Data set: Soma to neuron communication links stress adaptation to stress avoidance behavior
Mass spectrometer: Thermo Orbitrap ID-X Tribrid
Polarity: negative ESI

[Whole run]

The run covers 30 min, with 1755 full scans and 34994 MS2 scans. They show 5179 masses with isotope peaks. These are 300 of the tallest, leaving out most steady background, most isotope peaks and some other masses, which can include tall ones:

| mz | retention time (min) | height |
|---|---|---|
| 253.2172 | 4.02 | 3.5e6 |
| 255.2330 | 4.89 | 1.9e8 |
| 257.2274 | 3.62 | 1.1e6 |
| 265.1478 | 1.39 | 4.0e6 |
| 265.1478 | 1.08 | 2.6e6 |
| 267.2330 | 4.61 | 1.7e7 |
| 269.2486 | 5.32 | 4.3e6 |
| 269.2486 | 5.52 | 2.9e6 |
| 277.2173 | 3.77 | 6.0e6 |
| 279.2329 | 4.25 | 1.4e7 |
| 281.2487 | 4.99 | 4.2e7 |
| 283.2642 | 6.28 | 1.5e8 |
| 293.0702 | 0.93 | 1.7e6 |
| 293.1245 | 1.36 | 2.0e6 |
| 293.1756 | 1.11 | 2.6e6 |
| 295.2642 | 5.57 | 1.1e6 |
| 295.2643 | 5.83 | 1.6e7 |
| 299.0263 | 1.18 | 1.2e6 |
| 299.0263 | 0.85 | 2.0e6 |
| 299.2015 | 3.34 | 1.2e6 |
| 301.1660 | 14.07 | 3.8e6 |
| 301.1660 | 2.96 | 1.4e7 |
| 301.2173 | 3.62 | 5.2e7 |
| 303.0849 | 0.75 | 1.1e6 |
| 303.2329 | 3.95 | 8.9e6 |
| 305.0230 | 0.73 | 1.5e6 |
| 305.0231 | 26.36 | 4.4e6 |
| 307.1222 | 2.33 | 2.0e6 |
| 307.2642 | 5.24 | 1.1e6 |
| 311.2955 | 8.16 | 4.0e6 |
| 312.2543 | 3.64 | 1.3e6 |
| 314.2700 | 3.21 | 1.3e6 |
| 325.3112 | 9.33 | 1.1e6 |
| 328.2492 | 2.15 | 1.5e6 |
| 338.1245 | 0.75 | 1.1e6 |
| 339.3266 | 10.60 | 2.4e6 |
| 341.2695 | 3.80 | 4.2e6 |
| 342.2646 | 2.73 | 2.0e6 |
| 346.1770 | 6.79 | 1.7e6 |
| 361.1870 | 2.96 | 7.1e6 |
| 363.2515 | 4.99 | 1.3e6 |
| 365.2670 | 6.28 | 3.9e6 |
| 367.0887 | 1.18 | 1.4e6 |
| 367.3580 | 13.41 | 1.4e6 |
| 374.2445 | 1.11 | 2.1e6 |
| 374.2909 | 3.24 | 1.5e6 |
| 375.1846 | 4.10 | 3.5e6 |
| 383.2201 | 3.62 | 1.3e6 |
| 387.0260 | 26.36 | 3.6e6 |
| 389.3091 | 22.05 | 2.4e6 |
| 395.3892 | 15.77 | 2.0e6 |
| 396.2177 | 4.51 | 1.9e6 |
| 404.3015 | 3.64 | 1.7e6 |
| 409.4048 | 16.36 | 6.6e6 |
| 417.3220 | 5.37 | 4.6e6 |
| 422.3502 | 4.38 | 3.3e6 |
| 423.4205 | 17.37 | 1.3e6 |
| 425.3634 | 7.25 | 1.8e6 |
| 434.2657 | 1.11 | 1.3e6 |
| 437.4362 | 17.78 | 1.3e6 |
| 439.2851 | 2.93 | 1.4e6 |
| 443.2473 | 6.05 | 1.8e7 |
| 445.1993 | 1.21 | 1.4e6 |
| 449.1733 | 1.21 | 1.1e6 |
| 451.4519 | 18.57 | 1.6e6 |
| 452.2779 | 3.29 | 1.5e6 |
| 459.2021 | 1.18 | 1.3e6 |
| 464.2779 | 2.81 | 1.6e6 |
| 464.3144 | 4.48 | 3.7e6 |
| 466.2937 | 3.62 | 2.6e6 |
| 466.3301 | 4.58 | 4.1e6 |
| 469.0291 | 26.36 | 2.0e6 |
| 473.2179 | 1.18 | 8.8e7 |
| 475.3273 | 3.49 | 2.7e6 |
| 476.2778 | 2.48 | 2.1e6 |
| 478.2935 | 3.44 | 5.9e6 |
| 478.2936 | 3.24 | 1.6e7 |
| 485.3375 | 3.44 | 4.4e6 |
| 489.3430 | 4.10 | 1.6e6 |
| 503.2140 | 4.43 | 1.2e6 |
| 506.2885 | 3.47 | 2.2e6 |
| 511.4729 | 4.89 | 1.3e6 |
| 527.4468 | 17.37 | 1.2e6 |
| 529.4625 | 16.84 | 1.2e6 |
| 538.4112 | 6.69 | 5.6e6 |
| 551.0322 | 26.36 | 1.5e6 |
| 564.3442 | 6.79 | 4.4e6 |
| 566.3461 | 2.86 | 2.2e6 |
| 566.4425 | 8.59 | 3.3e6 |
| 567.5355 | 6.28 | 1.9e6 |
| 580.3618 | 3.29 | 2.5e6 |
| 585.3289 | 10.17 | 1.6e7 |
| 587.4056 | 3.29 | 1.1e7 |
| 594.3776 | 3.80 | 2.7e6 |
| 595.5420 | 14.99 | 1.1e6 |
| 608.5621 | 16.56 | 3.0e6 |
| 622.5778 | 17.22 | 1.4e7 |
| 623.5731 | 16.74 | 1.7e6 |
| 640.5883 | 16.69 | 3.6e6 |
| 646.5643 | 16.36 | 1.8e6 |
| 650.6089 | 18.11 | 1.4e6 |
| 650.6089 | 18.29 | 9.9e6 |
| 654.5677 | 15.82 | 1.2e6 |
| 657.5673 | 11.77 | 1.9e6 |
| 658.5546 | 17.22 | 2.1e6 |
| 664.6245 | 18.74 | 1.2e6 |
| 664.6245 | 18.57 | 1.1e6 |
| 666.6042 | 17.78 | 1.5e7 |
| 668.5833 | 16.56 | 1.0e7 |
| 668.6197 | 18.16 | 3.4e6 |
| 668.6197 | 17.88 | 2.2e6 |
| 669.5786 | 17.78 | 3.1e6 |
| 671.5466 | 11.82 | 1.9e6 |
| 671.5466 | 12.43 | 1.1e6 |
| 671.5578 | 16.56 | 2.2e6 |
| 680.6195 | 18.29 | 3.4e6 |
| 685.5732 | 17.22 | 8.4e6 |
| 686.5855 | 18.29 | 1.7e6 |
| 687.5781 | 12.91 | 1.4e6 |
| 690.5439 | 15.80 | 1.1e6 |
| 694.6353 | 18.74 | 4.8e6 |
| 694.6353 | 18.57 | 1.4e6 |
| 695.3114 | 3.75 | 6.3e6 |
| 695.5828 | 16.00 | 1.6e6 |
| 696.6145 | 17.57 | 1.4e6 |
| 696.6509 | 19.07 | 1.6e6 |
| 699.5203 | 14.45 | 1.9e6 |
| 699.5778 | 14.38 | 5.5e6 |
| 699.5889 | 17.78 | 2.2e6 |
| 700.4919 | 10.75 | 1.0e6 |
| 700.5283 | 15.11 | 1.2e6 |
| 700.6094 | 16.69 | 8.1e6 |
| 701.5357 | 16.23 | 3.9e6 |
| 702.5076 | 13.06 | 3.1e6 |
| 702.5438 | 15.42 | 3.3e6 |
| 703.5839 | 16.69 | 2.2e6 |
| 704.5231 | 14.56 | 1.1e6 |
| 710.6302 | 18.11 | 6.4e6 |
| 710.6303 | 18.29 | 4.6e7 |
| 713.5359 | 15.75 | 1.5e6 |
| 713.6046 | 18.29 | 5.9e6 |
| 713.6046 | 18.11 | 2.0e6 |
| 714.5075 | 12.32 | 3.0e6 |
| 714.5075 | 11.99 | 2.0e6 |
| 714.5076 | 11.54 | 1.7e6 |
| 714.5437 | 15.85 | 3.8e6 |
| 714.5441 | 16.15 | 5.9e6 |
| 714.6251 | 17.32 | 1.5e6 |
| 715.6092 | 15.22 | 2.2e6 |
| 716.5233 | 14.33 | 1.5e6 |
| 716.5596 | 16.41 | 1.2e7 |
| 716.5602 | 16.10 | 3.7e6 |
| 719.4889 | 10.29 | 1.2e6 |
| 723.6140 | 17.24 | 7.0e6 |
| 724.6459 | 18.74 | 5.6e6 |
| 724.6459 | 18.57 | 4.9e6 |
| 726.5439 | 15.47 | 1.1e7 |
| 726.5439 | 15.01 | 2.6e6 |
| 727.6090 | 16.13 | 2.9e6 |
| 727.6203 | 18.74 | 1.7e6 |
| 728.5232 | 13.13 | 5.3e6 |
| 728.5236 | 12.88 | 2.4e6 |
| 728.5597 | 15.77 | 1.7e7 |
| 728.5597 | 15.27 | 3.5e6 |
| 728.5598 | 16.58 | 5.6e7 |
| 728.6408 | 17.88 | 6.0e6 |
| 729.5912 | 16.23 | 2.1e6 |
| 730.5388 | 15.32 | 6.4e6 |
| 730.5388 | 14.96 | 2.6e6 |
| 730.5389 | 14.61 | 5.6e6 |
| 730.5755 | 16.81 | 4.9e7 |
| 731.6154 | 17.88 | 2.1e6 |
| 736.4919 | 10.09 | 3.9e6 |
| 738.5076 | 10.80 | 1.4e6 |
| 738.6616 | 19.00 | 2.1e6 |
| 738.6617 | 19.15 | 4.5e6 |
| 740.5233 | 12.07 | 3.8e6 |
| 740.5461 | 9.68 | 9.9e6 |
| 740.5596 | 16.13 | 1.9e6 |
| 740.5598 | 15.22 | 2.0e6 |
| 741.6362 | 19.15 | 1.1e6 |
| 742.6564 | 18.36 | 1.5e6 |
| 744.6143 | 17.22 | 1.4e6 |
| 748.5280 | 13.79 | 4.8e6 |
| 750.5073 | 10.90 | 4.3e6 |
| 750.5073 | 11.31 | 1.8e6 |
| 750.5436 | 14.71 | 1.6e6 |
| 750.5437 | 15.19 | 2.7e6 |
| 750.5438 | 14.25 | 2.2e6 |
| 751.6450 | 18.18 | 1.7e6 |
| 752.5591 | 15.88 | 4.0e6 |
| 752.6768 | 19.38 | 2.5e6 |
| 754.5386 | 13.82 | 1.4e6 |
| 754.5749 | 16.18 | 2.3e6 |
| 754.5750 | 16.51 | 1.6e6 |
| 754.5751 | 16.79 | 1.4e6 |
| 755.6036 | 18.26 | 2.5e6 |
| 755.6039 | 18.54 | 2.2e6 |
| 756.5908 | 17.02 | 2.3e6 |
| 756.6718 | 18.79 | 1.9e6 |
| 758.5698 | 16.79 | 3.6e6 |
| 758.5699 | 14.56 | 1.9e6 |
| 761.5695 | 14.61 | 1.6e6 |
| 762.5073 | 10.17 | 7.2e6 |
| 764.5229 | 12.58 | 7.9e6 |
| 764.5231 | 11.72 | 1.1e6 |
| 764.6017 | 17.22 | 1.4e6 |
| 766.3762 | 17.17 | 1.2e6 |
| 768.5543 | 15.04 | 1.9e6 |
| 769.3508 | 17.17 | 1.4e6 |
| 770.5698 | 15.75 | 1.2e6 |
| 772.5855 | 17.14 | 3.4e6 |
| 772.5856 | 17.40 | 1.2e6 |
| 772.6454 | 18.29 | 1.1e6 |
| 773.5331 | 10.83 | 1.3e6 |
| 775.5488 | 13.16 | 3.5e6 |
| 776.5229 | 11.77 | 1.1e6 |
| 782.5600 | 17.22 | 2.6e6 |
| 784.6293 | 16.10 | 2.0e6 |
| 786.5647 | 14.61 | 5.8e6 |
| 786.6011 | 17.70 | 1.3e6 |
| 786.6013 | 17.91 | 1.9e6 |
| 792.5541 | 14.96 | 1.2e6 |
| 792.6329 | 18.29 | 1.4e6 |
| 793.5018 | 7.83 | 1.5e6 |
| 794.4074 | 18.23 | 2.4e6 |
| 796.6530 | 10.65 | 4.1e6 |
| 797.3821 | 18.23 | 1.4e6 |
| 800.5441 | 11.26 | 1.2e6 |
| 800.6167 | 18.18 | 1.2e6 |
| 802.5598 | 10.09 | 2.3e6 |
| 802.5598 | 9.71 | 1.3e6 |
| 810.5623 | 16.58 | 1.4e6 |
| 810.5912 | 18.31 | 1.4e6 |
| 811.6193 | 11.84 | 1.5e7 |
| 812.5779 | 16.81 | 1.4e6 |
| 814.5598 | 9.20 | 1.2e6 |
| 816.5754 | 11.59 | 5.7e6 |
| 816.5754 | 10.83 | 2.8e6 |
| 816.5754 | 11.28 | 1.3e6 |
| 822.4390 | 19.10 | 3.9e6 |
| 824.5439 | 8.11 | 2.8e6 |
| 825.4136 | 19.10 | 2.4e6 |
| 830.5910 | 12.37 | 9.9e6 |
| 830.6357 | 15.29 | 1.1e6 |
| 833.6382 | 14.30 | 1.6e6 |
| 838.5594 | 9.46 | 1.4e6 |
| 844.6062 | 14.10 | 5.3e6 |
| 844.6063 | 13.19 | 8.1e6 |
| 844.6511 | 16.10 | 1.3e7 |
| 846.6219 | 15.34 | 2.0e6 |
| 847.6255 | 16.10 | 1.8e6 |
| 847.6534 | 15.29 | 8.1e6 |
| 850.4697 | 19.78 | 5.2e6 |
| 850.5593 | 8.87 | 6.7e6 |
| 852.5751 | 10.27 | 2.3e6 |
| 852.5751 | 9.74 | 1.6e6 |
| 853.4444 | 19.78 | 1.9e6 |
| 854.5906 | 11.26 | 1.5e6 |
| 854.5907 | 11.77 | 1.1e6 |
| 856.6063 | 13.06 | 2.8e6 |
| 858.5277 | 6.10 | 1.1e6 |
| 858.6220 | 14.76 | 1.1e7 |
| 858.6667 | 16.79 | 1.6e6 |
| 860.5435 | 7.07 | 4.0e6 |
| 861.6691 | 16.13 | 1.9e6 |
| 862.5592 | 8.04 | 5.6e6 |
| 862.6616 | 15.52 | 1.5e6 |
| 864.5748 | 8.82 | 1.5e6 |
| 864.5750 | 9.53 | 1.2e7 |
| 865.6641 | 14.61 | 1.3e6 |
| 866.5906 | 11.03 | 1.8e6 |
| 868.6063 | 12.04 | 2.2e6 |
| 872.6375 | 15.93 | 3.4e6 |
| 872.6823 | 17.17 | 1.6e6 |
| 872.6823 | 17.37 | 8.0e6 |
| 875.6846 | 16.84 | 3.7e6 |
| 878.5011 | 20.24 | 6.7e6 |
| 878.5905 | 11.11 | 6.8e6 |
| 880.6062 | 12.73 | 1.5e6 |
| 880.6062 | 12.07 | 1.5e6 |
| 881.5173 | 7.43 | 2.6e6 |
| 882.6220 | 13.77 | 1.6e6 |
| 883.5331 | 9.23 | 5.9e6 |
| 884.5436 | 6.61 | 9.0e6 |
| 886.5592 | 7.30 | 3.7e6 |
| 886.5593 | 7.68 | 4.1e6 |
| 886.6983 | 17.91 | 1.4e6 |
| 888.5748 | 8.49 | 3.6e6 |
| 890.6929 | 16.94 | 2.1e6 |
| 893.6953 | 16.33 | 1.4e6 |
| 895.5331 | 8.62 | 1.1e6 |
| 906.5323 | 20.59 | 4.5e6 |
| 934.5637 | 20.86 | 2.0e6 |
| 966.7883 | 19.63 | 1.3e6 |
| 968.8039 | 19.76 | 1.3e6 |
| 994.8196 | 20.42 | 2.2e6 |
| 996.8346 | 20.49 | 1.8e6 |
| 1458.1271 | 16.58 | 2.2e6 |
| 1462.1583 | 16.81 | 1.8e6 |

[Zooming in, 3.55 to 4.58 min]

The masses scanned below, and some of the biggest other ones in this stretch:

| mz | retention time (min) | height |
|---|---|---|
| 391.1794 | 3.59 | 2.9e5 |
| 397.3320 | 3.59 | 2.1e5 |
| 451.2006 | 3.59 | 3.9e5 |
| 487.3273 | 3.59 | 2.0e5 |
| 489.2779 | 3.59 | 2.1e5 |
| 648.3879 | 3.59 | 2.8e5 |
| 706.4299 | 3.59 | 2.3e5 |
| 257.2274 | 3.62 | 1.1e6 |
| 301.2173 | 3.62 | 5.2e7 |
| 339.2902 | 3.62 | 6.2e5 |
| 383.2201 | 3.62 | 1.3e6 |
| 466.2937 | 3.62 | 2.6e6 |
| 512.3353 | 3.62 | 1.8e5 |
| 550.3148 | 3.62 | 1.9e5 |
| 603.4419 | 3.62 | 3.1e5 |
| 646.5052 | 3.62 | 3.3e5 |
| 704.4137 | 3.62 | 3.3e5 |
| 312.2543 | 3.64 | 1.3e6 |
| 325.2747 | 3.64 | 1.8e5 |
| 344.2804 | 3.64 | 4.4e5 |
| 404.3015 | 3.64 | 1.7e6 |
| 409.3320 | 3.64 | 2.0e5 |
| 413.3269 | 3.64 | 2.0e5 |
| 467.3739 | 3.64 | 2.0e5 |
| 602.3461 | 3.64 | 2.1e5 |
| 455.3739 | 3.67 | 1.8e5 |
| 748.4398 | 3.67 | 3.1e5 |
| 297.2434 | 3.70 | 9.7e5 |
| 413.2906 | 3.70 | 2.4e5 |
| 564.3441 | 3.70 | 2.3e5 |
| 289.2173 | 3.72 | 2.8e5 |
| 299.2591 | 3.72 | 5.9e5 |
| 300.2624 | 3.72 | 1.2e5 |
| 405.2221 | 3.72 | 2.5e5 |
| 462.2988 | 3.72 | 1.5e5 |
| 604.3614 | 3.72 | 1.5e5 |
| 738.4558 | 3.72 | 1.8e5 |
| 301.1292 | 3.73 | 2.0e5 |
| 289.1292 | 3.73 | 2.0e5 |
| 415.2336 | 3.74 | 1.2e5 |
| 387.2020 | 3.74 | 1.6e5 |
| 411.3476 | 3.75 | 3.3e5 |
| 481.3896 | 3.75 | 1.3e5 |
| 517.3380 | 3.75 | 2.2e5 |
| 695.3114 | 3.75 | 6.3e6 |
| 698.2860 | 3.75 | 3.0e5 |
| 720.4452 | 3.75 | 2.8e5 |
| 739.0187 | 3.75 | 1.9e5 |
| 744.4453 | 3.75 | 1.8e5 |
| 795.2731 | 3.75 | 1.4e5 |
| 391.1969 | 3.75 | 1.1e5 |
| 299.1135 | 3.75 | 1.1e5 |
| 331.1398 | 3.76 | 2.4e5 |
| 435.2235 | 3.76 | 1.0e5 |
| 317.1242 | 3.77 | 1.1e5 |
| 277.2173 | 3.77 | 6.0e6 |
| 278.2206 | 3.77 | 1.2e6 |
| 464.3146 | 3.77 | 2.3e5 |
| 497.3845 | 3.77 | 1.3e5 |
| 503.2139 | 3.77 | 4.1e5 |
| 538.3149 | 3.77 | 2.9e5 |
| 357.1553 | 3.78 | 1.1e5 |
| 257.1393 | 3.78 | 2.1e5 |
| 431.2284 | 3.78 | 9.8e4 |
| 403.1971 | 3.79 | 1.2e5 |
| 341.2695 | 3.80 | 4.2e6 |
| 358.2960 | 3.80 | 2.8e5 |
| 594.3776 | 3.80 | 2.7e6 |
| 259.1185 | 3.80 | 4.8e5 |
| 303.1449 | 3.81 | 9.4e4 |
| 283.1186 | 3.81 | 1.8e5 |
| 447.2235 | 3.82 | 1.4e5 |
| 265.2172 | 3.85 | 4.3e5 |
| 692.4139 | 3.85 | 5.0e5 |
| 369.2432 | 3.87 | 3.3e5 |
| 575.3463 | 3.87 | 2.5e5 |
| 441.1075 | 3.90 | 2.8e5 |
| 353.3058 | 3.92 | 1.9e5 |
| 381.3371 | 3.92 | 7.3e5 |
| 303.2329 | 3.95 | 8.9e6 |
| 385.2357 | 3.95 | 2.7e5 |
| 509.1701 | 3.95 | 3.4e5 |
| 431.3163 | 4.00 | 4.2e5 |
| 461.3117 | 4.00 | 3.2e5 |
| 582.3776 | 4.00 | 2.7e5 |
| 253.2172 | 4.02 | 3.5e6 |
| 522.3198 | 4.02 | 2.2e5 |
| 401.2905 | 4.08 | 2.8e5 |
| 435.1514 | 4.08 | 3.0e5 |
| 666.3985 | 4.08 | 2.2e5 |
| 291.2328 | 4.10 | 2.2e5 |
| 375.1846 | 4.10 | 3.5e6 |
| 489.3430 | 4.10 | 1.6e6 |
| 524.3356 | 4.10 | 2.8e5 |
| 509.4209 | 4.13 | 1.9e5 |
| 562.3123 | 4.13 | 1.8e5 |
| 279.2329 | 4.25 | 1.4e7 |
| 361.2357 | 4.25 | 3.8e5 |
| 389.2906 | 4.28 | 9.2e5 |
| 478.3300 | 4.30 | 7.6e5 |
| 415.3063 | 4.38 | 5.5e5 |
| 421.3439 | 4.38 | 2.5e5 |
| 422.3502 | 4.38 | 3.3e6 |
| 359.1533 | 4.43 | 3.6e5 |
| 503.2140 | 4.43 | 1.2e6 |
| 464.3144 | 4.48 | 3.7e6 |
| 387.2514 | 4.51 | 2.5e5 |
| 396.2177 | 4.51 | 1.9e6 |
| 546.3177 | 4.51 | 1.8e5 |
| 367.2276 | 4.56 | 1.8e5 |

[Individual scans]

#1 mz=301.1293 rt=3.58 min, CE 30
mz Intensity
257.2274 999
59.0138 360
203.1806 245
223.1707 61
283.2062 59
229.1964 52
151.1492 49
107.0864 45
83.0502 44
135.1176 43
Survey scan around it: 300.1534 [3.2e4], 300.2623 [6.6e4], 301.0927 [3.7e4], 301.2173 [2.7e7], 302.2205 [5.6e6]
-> The ion is C14H21O7-. This scan alone may not settle the call. The spectrum may be mixed.

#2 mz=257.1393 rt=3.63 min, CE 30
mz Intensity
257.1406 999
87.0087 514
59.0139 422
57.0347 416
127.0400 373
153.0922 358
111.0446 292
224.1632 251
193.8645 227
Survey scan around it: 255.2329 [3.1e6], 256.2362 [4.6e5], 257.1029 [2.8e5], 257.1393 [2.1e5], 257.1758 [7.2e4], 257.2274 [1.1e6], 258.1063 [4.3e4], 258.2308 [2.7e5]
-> The ion is C13H21O5-.
Fragment ions:
- 57.0347 = C3H5O-
- 59.0139 = C2H3O2-
- 87.0087 = C3H3O3-
- 111.0446 = C6H7O2-
- 127.0400 = C6H7O3-
- 153.0922 = C9H13O2-
- 257.1406 = C13H21O5- precursor

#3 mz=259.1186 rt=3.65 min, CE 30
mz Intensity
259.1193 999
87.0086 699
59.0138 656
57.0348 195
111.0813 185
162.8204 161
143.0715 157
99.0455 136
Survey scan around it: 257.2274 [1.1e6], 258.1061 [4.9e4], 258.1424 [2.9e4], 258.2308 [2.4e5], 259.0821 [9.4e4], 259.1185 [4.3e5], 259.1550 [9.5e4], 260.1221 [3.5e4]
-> The ion is C12H19O6-.
Fragment ions:
- 57.0348 = C3H5O-
- 59.0138 = C2H3O2-
- 87.0086 = C3H3O3-
- 99.0455 = C5H7O2-
- 111.0813 = C7H11O-
- 143.0715 = C7H11O3-
- 259.1193 = C12H19O6- precursor

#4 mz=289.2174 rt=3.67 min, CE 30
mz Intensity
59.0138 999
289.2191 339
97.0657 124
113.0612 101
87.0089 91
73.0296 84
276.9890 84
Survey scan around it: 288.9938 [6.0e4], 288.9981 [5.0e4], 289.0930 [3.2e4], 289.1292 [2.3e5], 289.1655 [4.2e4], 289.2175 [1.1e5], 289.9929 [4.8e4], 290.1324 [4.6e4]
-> The ion is C19H29O2-. This scan alone may not settle the call. The spectrum may be mixed.
Fragment ions:
- 59.0138 = C2H3O2-
- 73.0296 = C3H5O2-
- 97.0657 = C6H9O-
- 113.0612 = C6H9O2-
- 289.2191 = C19H29O2- precursor

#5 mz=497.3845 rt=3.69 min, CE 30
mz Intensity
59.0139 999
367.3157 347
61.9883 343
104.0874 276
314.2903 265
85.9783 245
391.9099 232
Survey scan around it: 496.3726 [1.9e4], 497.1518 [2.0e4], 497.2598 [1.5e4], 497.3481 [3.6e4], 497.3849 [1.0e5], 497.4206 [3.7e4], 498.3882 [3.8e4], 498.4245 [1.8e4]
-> Best ion formula, uncertain: C29H53O6-. Another ion of the same compound would help confirm this. The spectrum may be mixed.

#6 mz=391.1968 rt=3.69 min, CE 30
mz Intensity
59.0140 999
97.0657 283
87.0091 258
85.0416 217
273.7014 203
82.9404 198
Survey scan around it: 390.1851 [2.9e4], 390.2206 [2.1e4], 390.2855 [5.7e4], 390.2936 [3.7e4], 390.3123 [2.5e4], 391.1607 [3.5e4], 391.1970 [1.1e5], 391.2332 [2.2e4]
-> The ion is C18H31O9-.
Fragment ions:
- 59.0140 = C2H3O2-
- 87.0091 = C3H3O3-
- 97.0657 = C6H9O-

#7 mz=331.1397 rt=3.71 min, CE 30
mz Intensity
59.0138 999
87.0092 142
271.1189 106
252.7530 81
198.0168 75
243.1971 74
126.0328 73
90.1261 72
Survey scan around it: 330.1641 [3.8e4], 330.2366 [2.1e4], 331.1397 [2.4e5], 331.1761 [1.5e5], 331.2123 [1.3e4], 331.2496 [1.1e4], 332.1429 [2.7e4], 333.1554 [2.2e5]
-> The ion is C15H23O8-.
Fragment ions:
- 59.0138 = C2H3O2-
- 87.0092 = C3H3O3-
- 271.1189 = C13H19O6-

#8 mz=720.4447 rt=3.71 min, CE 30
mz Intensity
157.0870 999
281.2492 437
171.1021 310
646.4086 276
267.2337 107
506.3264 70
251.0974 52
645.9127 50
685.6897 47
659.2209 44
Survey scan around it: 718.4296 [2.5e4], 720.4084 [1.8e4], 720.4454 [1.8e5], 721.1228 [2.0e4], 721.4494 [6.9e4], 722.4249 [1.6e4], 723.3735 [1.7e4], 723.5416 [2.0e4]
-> A weak lead: PC 26:2;O, C34H64NO9P, [M+CH3COO]-.
Fragment ions:
- 157.0870 = C8H13O3-
- 171.1021 = C9H15O3-
- 267.2337 = C17H31O2-
- 281.2492 = C18H33O2-
- 506.3264 = C25H49NO7P-
- 646.4086 = C33H61NO9P-

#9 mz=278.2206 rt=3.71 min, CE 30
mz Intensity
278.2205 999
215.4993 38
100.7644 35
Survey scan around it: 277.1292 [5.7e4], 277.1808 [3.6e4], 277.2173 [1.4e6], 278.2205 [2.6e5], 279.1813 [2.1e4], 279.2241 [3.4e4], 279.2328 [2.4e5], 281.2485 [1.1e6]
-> Best ion formula, uncertain: C18H29O2-. What was isolated is the M+1 isotope of that ion.

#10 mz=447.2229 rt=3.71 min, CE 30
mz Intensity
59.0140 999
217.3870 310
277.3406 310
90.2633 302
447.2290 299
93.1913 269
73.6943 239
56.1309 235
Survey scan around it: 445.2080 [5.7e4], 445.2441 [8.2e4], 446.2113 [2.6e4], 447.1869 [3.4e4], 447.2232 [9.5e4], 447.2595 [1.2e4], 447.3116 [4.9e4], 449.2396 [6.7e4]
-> The ion is C21H35O10-. This scan alone may not settle the call. Some main peaks are unassigned, so the spectrum may be mixed. The spectrum may be mixed.

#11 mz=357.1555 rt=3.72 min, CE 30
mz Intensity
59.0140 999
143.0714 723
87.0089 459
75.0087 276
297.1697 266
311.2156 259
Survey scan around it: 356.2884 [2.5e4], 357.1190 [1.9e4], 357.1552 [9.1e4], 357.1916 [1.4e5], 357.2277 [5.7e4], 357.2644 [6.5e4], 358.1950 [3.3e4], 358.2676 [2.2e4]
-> The ion is C17H25O8-.
Fragment ions:
- 59.0140 = C2H3O2-
- 75.0087 = C2H3O3-
- 87.0089 = C3H3O3-
- 143.0714 = C7H11O3-

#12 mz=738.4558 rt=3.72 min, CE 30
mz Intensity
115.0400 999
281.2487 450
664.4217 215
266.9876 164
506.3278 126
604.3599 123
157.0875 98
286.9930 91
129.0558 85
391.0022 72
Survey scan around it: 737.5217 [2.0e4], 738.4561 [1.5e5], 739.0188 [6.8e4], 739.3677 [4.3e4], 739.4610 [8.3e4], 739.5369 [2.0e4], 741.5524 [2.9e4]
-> No formula scored well. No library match.

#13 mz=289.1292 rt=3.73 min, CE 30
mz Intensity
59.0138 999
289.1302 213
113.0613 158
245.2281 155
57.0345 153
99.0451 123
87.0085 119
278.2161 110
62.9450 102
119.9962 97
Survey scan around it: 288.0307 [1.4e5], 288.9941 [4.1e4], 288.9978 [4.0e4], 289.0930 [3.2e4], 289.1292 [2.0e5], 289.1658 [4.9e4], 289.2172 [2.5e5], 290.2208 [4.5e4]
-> Best ion formula, uncertain: C13H21O7-. The spectrum may be mixed.
Fragment ions:
- 57.0345 = C3H5O-
- 59.0138 = C2H3O2-
- 87.0085 = C3H3O3-
- 99.0451 = C5H7O2-
- 113.0613 = C6H9O2-
- 289.1302 = C13H21O7- precursor

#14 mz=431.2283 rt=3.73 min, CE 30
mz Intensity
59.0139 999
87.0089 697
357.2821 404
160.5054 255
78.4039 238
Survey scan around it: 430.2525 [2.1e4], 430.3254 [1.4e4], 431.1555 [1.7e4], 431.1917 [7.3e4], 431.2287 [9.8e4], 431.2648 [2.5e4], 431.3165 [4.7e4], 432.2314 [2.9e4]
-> Best ion formula, uncertain: C21H35O9-. The spectrum may be mixed.
Fragment ions:
- 59.0139 = C2H3O2-
- 87.0089 = C3H3O3-

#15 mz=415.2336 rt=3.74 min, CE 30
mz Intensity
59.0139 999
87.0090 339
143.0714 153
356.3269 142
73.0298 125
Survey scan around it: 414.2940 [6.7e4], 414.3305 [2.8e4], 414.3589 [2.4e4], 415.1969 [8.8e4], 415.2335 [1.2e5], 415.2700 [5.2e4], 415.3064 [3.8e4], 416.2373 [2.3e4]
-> Best ion formula, uncertain: C21H35O8-. The spectrum may be mixed.
Fragment ions:
- 59.0139 = C2H3O2-
- 73.0298 = C3H5O2-
- 87.0090 = C3H3O3-
- 143.0714 = C7H11O3-

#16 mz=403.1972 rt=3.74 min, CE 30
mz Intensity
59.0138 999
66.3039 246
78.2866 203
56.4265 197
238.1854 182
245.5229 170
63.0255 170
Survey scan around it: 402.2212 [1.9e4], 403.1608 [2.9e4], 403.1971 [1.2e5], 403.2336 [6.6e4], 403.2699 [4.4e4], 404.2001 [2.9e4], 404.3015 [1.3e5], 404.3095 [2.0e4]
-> The ion is C19H31O9-. This scan alone may not settle the call. Some main peaks are unassigned, so the spectrum may be mixed. The spectrum may be mixed.

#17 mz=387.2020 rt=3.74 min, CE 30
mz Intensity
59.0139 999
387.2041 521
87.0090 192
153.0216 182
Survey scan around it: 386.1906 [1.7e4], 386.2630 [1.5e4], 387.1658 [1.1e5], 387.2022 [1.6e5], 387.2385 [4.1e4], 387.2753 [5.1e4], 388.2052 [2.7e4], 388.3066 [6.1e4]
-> The ion is C19H31O8-.
Fragment ions:
- 59.0139 = C2H3O2-
- 87.0090 = C3H3O3-
- 387.2041 = C19H31O8- precursor

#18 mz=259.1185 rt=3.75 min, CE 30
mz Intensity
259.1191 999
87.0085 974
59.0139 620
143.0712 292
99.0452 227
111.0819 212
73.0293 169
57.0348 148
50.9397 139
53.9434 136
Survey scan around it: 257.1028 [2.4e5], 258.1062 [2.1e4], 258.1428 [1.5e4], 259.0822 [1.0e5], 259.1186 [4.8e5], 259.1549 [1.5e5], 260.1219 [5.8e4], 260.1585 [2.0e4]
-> The ion is C12H19O6-.
Fragment ions:
- 57.0348 = C3H5O-
- 59.0139 = C2H3O2-
- 73.0293 = C3H5O2-
- 87.0085 = C3H3O3-
- 99.0452 = C5H7O2-
- 111.0819 = C7H11O-
- 143.0712 = C7H11O3-
- 259.1191 = C12H19O6- precursor

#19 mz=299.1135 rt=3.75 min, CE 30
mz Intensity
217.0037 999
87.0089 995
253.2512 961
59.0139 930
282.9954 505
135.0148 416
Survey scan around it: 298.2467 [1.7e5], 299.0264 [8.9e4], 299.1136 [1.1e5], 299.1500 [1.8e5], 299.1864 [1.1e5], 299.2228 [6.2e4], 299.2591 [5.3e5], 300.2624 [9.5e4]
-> The ion is C14H19O7-. This scan alone may not settle the call. The spectrum may be mixed.

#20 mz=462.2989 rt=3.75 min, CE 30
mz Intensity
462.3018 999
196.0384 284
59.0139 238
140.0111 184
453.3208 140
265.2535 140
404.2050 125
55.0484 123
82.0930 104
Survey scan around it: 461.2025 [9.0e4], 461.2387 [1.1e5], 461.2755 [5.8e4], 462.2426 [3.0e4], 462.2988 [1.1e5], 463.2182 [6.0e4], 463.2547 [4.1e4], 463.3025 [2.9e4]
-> The ion is C23H45NO6P-. Likely class: Glycerophospholipids. This scan alone may not settle the call.
Fragment ions:
- 59.0139 = C2H3O2-
- 140.0111 = C2H7NO4P-
- 196.0384 = C5H11NO5P-
- 265.2535 = C18H33O-
- 462.3018 = C23H45NO6P- precursor

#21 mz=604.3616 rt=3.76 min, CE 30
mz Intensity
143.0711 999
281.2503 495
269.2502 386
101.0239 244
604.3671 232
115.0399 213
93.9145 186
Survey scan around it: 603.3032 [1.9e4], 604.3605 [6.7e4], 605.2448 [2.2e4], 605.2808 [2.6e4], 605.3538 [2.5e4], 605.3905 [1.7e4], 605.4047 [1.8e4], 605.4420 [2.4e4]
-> No formula scored well. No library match.

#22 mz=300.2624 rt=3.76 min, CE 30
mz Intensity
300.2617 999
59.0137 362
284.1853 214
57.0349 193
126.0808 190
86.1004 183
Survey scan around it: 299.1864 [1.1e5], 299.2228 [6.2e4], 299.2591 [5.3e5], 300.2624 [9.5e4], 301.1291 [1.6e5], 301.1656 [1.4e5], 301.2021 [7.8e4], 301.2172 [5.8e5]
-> Best ion formula, uncertain: C18H35O3-. What was isolated is the M+1 isotope of that ion. The spectrum may be mixed.

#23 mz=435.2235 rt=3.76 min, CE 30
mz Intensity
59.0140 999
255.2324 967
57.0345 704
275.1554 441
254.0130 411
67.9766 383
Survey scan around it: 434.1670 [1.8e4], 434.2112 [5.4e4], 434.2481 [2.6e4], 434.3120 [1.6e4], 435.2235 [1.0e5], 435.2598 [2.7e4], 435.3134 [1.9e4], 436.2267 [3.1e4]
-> Best ion formula, uncertain: C20H35O10-. This scan alone may not settle the call.
Fragment ions:
- 57.0345 = C3H5O-
- 59.0140 = C2H3O2-
- 255.2324 = C16H31O2-

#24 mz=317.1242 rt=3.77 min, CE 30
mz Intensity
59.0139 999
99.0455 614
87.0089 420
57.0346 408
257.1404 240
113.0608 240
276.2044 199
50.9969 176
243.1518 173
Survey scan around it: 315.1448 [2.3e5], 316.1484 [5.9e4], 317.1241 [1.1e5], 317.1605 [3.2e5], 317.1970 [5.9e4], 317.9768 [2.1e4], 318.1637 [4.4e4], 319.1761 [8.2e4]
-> Best ion formula, uncertain: C14H21O8-. The spectrum may be mixed.
Fragment ions:
- 57.0346 = C3H5O-
- 59.0139 = C2H3O2-
- 87.0089 = C3H3O3-
- 99.0455 = C5H7O2-
- 113.0608 = C6H9O2-

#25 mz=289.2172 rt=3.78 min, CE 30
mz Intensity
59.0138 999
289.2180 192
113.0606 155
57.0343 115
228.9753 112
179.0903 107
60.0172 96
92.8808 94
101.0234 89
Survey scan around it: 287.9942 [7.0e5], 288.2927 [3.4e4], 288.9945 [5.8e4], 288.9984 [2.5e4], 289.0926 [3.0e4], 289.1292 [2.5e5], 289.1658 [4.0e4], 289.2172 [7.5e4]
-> Best ion formula, uncertain: C19H29O2-. This scan alone may not settle the call. The spectrum may be mixed.
Fragment ions:
- 57.0343 = C3H5O-
- 59.0138 = C2H3O2-
- 113.0606 = C6H9O2-
- 289.2180 = C19H29O2- precursor

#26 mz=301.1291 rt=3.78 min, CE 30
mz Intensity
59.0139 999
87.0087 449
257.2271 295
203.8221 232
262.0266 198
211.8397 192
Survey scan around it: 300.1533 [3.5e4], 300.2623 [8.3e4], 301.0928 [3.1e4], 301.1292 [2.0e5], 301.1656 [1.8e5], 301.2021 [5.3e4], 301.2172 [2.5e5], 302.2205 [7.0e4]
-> Best ion formula, uncertain: C14H21O7-. This scan alone may not settle the call. The spectrum may be mixed.
Fragment ions:
- 59.0139 = C2H3O2-
- 87.0087 = C3H3O3-

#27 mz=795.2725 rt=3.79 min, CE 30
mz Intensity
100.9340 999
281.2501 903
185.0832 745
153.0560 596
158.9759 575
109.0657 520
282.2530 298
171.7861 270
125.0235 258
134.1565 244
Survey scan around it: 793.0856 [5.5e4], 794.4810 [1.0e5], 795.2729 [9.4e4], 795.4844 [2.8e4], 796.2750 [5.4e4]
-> No formula scored well. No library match. The spectrum may be mixed.

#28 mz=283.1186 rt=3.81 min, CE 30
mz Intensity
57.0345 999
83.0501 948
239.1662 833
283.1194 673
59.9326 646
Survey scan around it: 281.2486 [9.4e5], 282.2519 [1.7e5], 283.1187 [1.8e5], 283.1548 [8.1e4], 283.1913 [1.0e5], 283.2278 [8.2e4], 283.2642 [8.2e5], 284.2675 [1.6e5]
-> The ion is C14H19O6-.
Fragment ions:
- 57.0345 = C3H5O-
- 83.0501 = C5H7O-
- 283.1194 = C14H19O6- precursor

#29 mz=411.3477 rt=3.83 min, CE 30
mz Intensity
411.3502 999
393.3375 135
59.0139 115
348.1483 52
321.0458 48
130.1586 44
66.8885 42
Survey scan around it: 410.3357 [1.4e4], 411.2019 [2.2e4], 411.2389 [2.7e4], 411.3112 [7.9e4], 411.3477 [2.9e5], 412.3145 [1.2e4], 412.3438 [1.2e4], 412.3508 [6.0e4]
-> The ion is C25H47O4-.
Fragment ions:
- 59.0139 = C2H3O2-
- 393.3375 = C25H45O3-
- 411.3502 = C25H47O4- precursor

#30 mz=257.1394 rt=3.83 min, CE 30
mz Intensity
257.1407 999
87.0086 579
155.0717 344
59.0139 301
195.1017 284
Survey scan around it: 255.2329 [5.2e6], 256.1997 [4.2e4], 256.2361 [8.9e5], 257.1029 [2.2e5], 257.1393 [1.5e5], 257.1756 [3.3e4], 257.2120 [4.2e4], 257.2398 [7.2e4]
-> The ion is C13H21O5-.
Fragment ions:
- 59.0139 = C2H3O2-
- 87.0086 = C3H3O3-
- 155.0717 = C8H11O3-
- 195.1017 = C11H15O3-
- 257.1407 = C13H21O5- precursor

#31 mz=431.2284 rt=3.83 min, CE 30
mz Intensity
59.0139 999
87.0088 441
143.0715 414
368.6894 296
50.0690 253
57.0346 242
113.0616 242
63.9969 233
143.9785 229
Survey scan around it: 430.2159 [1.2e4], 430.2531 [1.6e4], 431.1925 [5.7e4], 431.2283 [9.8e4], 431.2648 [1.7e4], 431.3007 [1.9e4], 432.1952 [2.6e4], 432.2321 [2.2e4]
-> The ion is C21H35O9-.
Fragment ions:
- 57.0346 = C3H5O-
- 59.0139 = C2H3O2-
- 87.0088 = C3H3O3-
- 113.0616 = C6H9O2-
- 143.0715 = C7H11O3-

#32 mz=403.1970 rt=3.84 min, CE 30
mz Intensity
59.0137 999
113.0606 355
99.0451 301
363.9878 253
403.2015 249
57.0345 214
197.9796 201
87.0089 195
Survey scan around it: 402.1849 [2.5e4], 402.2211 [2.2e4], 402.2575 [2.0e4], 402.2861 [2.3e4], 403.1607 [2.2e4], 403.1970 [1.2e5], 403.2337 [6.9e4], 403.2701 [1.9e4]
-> The ion is C19H31O9-.
Fragment ions:
- 57.0345 = C3H5O-
- 59.0137 = C2H3O2-
- 87.0089 = C3H3O3-
- 99.0451 = C5H7O2-
- 113.0606 = C6H9O2-
- 403.2015 = C19H31O9- precursor

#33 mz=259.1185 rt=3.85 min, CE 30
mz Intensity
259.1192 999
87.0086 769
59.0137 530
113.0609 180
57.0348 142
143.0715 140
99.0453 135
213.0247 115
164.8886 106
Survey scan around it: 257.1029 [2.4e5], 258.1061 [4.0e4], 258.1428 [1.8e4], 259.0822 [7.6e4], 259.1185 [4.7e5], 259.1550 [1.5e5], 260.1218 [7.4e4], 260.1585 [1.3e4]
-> The ion is C12H19O6-.
Fragment ions:
- 57.0348 = C3H5O-
- 59.0137 = C2H3O2-
- 87.0086 = C3H3O3-
- 99.0453 = C5H7O2-
- 113.0609 = C6H9O2-
- 143.0715 = C7H11O3-
- 259.1192 = C12H19O6- precursor

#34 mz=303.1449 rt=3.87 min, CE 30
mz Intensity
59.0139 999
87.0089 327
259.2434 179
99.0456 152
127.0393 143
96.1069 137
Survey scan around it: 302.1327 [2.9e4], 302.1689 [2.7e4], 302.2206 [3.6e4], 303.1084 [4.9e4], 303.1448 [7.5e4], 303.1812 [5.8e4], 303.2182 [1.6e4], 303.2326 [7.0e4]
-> The ion is C14H23O7-.
Fragment ions:
- 59.0139 = C2H3O2-
- 87.0089 = C3H3O3-
- 99.0456 = C5H7O2-
- 127.0393 = C6H7O3-

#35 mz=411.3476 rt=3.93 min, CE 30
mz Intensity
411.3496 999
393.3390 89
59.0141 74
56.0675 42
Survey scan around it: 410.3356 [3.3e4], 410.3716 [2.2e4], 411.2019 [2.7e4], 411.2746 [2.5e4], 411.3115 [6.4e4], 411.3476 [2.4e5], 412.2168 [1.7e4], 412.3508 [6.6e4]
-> The ion is C25H47O4-.

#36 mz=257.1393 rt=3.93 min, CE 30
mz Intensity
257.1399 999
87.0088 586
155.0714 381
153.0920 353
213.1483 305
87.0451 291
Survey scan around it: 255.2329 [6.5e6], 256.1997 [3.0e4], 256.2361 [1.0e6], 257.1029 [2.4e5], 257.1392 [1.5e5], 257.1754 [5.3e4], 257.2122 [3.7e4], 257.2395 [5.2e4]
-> The ion is C13H21O5-.
Fragment ions:
- 87.0088 = C3H3O3-
- 87.0451 = C4H7O2-
- 153.0920 = C9H13O2-
- 155.0714 = C8H11O3-
- 257.1399 = C13H21O5- precursor
Candidates for C13H22O5 [M-H]-, with the chance of each:
- 3,4-dihydroxy-2-(1-hydroxy-3-propylhexyl)-2H-furan-5-one, CCCC(CCC)CC(O)C1OC(=O)C(O)=C1O 0.08
- not listed 0.92

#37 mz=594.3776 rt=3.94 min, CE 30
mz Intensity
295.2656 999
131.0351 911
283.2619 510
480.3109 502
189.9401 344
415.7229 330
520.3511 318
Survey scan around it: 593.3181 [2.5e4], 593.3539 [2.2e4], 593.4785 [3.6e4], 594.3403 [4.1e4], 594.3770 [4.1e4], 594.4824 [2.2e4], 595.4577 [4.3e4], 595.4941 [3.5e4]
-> The ion is C29H57NO9P-. This scan alone may not settle the call. The spectrum may be mixed.

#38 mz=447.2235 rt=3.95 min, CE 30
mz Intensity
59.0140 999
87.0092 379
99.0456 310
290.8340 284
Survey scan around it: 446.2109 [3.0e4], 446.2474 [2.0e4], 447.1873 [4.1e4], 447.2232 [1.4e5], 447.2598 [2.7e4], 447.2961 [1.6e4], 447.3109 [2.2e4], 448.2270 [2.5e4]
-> Best ion formula, uncertain: C21H35O10-.
Fragment ions:
- 59.0140 = C2H3O2-
- 87.0092 = C3H3O3-
- 99.0456 = C5H7O2-

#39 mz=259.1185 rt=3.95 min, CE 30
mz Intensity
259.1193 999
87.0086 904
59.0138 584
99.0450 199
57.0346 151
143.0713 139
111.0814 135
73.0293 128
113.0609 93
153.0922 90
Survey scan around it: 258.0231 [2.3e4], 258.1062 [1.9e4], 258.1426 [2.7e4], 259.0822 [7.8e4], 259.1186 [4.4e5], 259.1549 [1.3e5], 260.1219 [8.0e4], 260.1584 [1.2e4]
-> The ion is C12H19O6-.
Fragment ions:
- 57.0346 = C3H5O-
- 59.0138 = C2H3O2-
- 73.0293 = C3H5O2-
- 87.0086 = C3H3O3-
- 99.0450 = C5H7O2-
- 111.0814 = C7H11O-
- 113.0609 = C6H9O2-
- 143.0713 = C7H11O3-
- 153.0922 = C9H13O2-
- 259.1193 = C12H19O6- precursor

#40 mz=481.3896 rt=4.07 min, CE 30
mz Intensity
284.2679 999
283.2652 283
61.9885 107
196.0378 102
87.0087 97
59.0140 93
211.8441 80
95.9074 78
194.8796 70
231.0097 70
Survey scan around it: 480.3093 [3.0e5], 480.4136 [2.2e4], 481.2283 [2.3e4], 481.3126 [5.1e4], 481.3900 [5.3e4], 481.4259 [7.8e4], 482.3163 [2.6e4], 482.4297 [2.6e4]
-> No formula scored well. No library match. The spectrum may be mixed.

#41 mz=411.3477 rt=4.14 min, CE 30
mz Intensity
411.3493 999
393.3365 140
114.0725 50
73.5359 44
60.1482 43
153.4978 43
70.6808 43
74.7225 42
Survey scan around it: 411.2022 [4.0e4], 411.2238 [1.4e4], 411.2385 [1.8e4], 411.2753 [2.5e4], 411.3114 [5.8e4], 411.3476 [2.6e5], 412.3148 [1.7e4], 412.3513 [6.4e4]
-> The ion is C25H47O4-. This scan alone may not settle the call.

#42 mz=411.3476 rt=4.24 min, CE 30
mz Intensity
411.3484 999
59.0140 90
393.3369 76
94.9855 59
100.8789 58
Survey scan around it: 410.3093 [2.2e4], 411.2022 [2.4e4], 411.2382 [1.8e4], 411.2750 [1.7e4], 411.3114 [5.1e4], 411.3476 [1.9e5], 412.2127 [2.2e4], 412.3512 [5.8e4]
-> The ion is C25H47O4-.
Fragment ions:
- 59.0140 = C2H3O2-
- 393.3369 = C25H45O3-
- 411.3484 = C25H47O4- precursor

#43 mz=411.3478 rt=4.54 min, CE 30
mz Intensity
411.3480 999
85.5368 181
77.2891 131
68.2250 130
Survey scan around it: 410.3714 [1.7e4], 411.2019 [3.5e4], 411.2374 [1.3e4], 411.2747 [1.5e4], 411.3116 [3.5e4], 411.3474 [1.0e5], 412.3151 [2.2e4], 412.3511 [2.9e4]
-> Best ion formula, uncertain: C25H47O4-. This scan alone may not settle the call.

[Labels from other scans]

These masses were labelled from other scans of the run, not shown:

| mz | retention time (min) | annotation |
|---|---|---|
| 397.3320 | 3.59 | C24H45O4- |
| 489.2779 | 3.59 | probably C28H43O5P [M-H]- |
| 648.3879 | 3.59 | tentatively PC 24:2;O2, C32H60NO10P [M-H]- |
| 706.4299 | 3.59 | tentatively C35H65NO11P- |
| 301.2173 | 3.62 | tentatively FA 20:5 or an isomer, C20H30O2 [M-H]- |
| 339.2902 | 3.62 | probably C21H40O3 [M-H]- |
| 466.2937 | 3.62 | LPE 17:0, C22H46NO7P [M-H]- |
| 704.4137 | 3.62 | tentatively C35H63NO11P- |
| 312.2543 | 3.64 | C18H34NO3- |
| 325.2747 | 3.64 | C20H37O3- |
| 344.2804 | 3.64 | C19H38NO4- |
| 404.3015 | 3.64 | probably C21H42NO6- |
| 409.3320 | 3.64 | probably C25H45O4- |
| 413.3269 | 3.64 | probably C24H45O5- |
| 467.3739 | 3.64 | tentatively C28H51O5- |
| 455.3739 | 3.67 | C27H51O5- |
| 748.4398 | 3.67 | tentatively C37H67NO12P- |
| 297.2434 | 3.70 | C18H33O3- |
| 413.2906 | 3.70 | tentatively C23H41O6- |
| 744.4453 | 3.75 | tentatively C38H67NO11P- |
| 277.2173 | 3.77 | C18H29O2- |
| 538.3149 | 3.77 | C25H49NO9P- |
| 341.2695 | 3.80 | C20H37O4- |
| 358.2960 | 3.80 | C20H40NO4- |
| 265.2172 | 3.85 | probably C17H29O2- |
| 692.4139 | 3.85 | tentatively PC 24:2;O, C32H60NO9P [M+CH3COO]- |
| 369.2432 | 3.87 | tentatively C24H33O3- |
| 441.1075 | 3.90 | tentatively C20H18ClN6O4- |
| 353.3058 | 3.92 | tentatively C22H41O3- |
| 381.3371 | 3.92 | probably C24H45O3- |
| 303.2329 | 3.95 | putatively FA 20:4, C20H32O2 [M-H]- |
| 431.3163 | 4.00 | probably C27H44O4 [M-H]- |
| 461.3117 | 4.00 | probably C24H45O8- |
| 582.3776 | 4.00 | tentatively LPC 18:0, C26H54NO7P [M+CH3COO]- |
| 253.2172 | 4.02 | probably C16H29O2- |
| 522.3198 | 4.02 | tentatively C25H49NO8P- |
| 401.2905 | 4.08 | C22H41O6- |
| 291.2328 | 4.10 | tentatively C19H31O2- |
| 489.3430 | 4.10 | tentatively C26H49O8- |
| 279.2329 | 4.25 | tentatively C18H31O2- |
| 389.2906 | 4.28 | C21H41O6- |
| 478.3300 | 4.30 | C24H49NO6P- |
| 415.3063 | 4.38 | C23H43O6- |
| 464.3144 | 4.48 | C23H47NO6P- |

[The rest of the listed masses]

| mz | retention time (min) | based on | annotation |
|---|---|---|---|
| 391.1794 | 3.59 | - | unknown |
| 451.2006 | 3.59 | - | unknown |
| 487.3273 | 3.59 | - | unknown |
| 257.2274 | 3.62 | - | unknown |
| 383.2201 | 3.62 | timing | probably [M-H+CH3COONa]- of the molecule that gives 301.2173 (tentatively FA 20:5 or an isomer) |
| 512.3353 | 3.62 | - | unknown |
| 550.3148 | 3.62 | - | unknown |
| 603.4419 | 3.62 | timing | probably [2M-H]- of the molecule that gives 301.2173 (tentatively FA 20:5 or an isomer) |
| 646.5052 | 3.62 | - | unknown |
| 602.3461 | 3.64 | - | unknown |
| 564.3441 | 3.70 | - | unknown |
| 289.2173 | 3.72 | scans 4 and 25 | probably C19H29O2- (the spectrum may be mixed) |
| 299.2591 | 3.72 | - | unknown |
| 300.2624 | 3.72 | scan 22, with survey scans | probably an isotope peak of 299.2591 |
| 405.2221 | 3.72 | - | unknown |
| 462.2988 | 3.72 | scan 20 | probably C23H45NO6P- |
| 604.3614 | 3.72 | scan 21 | unknown |
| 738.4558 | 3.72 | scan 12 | unknown |
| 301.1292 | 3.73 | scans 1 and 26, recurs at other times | probably C14H21O7- (the spectrum may be mixed) (perhaps background, or a peak's tail) |
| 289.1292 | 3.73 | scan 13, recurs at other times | tentatively C13H21O7- (the spectrum may be mixed) (perhaps background, or a peak's tail) |
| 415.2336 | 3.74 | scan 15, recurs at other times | tentatively C21H35O8- (the spectrum may be mixed) (perhaps background, or a peak's tail) |
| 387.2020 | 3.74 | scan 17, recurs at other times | C19H31O8- (perhaps background, or a peak's tail) |
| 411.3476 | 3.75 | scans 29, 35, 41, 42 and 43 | C25H47O4- |
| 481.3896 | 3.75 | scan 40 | unknown |
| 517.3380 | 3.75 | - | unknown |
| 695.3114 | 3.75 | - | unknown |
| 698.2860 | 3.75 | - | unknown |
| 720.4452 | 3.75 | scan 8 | tentatively PC 26:2;O, C34H64NO9P [M+CH3COO]- |
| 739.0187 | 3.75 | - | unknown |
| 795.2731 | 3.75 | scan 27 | unknown |
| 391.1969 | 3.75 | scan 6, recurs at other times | C18H31O9- (perhaps background, or a peak's tail) |
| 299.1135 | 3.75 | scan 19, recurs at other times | probably C14H19O7- (the spectrum may be mixed) (perhaps background, or a peak's tail) |
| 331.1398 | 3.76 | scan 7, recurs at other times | C15H23O8- (perhaps background, or a peak's tail) |
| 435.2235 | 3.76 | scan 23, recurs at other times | tentatively C20H35O10- (perhaps background, or a peak's tail) |
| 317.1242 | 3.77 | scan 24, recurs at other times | tentatively C14H21O8- (the spectrum may be mixed) (perhaps background, or a peak's tail) |
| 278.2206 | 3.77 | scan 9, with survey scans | probably an isotope peak of 277.2173 |
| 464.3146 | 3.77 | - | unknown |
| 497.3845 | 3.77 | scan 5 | tentatively C29H53O6- (the spectrum may be mixed) |
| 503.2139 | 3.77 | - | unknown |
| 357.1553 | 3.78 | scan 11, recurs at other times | C17H25O8- (perhaps background, or a peak's tail) |
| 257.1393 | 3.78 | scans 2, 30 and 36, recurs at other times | C13H21O5- (perhaps background, or a peak's tail) |
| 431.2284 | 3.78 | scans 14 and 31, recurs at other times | tentatively C21H35O9- (the spectrum may be mixed) (perhaps background, or a peak's tail) |
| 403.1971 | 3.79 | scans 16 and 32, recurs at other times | probably C19H31O9- (the spectrum may be mixed) (perhaps background, or a peak's tail) |
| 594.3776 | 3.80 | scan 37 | probably C29H57NO9P- (the spectrum may be mixed) |
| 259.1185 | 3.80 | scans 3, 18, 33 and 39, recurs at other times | C12H19O6- (perhaps background, or a peak's tail) |
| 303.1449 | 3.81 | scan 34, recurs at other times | C14H23O7- (perhaps background, or a peak's tail) |
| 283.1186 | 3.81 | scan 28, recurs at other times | C14H19O6- (perhaps background, or a peak's tail) |
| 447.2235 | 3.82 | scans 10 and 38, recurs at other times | probably C21H35O10- (the spectrum may be mixed) (perhaps background, or a peak's tail) |
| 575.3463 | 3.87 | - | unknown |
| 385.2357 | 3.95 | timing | probably [M-H+CH3COONa]- of the molecule that gives 303.2329 (putatively FA 20:4) |
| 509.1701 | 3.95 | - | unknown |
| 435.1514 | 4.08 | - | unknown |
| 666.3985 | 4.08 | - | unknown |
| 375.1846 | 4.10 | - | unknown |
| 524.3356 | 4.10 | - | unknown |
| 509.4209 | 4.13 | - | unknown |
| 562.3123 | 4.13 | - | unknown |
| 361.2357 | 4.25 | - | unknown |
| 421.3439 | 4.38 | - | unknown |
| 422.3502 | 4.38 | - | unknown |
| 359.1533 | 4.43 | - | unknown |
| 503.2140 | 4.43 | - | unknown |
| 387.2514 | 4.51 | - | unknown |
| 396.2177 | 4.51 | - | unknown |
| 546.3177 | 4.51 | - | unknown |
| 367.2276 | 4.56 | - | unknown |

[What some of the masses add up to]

- At 3.62 min, 3 masses probably come from one molecule, tentatively FA 20:5 or an isomer (C20H30O2): 301.2173 [M-H]-, 383.2201 [M-H+CH3COONa]- and 603.4419 [2M-H]-.
- At 3.95 min, 2 masses probably come from one molecule, putatively FA 20:4 (C20H32O2): 303.2329 [M-H]- and 385.2357 [M-H+CH3COONa]-.